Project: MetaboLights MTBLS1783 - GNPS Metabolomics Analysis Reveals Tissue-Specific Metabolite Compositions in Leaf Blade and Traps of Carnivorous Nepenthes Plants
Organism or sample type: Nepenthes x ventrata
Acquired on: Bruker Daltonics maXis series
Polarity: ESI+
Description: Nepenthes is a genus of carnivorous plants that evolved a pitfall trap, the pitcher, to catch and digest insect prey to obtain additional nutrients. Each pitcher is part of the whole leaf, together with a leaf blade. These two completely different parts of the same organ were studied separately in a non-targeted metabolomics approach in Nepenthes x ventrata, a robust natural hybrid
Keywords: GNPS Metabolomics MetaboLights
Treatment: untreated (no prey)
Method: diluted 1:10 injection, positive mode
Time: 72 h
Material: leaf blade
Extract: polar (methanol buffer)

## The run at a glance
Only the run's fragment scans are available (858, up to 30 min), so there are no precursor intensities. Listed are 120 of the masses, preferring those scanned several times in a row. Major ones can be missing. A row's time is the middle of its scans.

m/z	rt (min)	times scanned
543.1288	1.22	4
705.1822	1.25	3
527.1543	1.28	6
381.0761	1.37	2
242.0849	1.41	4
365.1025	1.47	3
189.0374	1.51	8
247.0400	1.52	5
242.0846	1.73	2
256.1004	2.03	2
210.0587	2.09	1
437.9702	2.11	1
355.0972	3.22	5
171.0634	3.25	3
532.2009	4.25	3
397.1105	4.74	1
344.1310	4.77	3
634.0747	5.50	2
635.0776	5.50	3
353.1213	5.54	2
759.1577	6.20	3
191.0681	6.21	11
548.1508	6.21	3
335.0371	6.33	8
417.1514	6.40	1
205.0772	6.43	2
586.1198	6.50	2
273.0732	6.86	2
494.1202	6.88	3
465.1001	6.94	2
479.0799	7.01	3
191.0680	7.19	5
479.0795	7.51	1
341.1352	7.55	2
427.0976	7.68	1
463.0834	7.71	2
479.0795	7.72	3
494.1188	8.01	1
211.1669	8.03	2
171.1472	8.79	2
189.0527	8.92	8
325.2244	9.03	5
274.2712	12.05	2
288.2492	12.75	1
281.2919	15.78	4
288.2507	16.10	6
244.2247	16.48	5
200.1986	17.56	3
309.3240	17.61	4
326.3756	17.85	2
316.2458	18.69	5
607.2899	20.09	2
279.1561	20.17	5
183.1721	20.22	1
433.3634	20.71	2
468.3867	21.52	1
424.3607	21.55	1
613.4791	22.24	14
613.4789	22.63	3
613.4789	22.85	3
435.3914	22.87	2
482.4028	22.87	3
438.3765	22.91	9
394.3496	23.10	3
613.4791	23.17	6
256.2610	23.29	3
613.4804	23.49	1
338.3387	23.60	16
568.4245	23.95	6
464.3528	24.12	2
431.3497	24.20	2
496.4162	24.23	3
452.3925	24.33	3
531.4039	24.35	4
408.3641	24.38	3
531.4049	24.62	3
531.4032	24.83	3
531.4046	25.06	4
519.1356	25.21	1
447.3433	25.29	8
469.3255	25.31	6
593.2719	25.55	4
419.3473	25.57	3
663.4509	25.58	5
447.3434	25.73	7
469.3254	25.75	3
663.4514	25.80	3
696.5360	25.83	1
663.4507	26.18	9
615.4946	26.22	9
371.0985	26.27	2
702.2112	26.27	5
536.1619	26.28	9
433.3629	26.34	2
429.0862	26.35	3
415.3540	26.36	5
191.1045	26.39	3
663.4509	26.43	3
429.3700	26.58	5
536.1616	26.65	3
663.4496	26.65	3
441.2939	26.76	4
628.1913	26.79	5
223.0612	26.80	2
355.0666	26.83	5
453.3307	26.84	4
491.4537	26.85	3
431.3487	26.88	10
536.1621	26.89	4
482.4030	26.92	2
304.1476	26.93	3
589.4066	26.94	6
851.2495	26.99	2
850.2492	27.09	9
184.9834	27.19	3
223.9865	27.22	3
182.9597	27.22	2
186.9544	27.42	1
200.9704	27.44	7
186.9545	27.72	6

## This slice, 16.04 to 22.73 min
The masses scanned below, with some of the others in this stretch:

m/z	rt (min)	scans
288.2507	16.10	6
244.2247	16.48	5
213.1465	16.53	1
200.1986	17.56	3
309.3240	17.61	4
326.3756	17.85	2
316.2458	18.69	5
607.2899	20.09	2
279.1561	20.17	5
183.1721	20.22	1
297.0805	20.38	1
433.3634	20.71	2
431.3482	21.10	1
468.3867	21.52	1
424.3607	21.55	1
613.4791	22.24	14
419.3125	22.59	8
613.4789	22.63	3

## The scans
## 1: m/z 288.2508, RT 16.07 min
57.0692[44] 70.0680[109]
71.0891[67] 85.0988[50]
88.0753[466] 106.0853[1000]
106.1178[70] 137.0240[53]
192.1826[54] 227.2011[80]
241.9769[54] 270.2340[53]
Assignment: [M+H]+, C16H33NO3, CCCCCCCCCCCC(=O)N(CCO)CCO, Lauryl diethanolamide [level 2] Chain isomers are possible.

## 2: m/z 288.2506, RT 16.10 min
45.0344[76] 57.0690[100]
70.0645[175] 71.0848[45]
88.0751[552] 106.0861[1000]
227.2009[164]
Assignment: [M+H]+ of Lauryl diethanolamide (C16H33NO3); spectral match. CCCCCCCCCCCC(=O)N(CCO)CCO Chain, branch and double-bond positions are not determined. Class: Lipids and lipid-like molecules > Fatty Acyls.

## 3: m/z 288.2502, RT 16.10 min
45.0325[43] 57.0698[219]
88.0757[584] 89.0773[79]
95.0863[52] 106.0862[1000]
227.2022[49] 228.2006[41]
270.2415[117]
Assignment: [M+H]+ of C16H33NO3: Lauryl diethanolamide, CCCCCCCCCCCC(=O)N(CCO)CCO, or an isomer much like it. Confidence 0.95. Likely class: Fatty Acyls.
Structure candidates for C16H33NO3 [M+H]+, most likely first: Lauryl diethanolamide, CCCCCCCCCCCC(=O)N(CCO)CCO: 15%; other: 85%

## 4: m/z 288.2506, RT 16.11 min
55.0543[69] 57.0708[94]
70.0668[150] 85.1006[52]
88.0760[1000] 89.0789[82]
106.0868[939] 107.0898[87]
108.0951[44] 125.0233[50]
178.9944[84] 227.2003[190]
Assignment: [M+H]+ of C16H33NO3. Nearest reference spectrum Lauryl diethanolamide, C(CCC)CCCCCCCC(=O)N(CCO)CCO; the fit is partial, so an isomer is as likely. The spectrum does not place double bonds or branches. Belongs to Fatty Acyls.

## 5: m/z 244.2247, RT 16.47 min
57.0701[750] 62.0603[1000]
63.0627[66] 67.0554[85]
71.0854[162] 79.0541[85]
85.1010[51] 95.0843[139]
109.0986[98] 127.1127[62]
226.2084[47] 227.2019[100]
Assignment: N-acylethanolamine; NAE 12:0; C14H29NO2; [M+H]+.

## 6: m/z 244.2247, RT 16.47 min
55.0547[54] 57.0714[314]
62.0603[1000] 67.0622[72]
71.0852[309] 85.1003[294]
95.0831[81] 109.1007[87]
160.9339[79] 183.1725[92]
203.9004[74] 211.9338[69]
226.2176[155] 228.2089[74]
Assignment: Lipid: NAE 12:0 (C14H29NO2, [M+H]+).

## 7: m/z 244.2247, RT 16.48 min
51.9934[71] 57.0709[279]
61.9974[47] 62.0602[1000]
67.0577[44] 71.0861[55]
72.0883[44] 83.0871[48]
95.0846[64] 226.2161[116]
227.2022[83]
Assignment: [M+H]+ of N-lauroylethanolamine (C14H29NO2); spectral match. CCCCCCCCCCCC(=O)NCCO Lipid shorthand: NAE 12:0. Chain, branch and double-bond positions are not determined. Compound class: Organonitrogen compounds.

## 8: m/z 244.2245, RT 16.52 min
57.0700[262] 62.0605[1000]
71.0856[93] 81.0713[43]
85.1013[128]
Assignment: [M+H]+ of C14H29NO2: N-lauroylethanolamine, CCCCCCCCCCCC(=O)NCCO, or an isomer much like it. Confidence 0.91. Likely class: Organonitrogen compounds.

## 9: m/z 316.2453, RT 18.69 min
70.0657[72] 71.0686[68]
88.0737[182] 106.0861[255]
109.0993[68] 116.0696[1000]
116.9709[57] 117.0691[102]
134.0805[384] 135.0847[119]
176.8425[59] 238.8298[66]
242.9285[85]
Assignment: Ion formula C17H34NO4+; adduct and structure open. Confidence 1.00.

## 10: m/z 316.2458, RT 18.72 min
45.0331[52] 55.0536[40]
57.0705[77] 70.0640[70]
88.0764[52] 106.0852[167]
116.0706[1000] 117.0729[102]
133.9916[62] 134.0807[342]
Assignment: Ion formula C17H34NO4+; adduct and structure open. Confidence 1.00. Likely class: Fatty Acyls.

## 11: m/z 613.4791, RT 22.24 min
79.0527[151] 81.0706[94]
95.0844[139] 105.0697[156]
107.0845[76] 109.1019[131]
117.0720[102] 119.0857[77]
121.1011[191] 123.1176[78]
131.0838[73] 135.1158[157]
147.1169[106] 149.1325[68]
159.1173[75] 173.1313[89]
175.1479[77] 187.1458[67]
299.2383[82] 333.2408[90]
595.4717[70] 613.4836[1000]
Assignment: Neutral losses: H2O to 595.4717. Likely formula C39H64O5 ([M+H]+, ion C39H65O5+). Confidence 0.96. Likely class: Glycerolipids.

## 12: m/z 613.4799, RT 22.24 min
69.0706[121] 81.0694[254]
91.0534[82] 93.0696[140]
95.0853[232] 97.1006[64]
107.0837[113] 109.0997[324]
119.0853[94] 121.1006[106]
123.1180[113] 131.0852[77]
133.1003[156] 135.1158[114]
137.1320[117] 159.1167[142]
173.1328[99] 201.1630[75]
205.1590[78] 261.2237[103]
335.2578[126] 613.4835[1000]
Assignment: Ion formula probably C39H65O5+.

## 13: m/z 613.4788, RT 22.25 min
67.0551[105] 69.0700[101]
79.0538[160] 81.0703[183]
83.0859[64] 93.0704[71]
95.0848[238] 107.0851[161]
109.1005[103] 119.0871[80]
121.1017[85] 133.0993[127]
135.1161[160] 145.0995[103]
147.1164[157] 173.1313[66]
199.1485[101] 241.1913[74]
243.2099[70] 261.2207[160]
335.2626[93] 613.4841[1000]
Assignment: Likely formula C39H64O5 ([M+H]+, ion C39H65O5+). Confidence 0.89. Likely class: Glycerolipids.

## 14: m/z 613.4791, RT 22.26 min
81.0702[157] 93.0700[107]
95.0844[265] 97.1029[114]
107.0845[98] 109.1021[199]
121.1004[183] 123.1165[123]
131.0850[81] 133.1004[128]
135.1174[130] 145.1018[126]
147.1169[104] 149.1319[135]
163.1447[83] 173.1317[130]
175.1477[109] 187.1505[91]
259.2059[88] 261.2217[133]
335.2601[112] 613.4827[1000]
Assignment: Ion formula probably C39H65O5+.

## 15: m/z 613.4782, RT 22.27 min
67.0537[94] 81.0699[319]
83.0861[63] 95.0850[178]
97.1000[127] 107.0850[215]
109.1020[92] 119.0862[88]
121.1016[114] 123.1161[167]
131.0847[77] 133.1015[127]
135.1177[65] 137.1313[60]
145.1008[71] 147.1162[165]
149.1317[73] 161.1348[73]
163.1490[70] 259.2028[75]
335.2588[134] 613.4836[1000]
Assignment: Likely formula C39H64O5 ([M+H]+, ion C39H65O5+). Confidence 0.85.

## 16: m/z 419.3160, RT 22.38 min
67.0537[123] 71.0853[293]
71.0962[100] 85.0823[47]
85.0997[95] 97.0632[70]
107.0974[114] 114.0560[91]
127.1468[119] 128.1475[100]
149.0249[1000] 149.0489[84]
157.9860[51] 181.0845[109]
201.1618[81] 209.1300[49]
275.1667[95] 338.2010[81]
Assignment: Likely formula C26H42O4 ([M+H]+, ion C26H43O4+). Some main peaks are unassigned, so the spectrum may be mixed.

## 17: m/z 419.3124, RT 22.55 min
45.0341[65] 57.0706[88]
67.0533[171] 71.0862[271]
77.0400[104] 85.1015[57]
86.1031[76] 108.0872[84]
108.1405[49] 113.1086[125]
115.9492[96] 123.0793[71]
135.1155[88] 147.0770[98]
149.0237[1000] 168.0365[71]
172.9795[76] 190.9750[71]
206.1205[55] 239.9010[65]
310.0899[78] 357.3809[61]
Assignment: Likely Diisononyl phthalate, CC(C)CCCCCCOC(=O)c1ccccc1C(=O)OCCCCCCC(C)C or a close isomer (C26H42O4, [M+H]+). Confidence 0.71. Likely class: Benzene and substituted derivatives. A better scan would help confirm this.

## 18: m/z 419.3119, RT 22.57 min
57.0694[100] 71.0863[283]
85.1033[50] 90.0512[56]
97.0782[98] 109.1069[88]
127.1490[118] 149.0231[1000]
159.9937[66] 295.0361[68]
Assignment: Likely Diisononyl phthalate, CC(C)CCCCCCOC(=O)c1ccccc1C(=O)OCCCCCCC(C)C or a close isomer (C26H42O4, [M+H]+). Confidence 0.83. Likely class: Benzene and substituted derivatives.
Structure candidates for C26H42O4 [M+H]+, most likely first: Diisononyl phthalate, CC(C)CCCCCCOC(=O)c1ccccc1C(=O)OCCCCCCC(C)C: 36%; Bis(3,5,5-trimethylhexyl) phthalate, CC(CCOC(=O)c1ccccc1C(=O)OCCC(C)CC(C)(C)C)CC(C)(C)C: 8%; other: 56%

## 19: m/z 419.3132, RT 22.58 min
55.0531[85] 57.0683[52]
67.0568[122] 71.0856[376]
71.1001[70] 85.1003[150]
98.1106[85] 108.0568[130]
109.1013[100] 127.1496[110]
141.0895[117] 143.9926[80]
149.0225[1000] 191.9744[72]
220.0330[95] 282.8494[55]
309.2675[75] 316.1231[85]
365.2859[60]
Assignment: Likely formula C26H42O4 ([M+H]+, ion C26H43O4+). Confidence 0.70. Likely class: Benzene and substituted derivatives.

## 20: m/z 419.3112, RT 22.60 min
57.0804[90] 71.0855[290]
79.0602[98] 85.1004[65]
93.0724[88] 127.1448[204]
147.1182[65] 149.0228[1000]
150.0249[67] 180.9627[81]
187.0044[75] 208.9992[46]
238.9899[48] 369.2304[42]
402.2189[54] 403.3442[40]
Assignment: Likely Diisononyl phthalate, CC(C)CCCCCCOC(=O)c1ccccc1C(=O)OCCCCCCC(C)C or a close isomer (C26H42O4, [M+H]+). A better scan would help confirm this. Confidence 0.71.

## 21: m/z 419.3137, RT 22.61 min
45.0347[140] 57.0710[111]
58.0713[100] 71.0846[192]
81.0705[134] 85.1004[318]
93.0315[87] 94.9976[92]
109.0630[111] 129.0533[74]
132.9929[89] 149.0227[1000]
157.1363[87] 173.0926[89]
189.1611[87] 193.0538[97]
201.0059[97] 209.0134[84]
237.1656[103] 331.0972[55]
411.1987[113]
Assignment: Likely formula C26H42O4 ([M+H]+, ion C26H43O4+). Confidence 0.70. Likely class: Benzene and substituted derivatives.

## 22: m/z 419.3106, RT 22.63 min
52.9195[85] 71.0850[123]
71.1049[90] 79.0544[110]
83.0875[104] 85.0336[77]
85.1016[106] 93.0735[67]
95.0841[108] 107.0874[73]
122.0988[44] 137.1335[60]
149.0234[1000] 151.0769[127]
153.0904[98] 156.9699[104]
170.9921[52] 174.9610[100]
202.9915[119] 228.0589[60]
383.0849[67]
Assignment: Likely formula C26H42O4 ([M+H]+, ion C26H43O4+). Confidence 0.80. Likely class: Benzene and substituted derivatives. A better scan would help confirm this.

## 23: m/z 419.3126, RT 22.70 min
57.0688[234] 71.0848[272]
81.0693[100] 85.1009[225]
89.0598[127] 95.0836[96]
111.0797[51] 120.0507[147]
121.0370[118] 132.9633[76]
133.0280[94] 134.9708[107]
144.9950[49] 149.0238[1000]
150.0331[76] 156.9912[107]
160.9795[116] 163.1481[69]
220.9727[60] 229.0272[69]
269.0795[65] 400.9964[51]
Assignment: Likely formula C26H42O4 ([M+H]+, ion C26H43O4+). Confidence 0.86. Likely class: Benzene and substituted derivatives. A better scan would help confirm this.

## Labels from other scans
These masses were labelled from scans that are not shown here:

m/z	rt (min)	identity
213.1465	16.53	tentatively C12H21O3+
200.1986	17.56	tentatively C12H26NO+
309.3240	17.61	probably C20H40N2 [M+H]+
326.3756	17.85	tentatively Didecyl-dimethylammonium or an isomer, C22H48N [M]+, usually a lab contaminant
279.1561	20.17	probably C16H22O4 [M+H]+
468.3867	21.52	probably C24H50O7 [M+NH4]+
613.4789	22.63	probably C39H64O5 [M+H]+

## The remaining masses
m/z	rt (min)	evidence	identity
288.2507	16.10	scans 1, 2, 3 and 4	putatively Lauryl diethanolamide or an isomer, C16H33NO3 [M+H]+, usually a lab contaminant
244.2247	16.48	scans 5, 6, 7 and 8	NAE 12:0, C14H29NO2 [M+H]+
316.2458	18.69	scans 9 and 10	C17H34NO4+
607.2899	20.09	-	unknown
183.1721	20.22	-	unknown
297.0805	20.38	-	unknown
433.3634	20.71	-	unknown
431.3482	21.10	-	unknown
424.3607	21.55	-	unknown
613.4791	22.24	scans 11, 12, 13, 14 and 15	probably C39H64O5 [M+H]+
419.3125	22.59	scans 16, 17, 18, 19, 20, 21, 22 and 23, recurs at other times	likely Diisononyl phthalate or an isomer, C26H42O4 [M+H]+, usually a lab contaminant (perhaps background, or a peak's tail)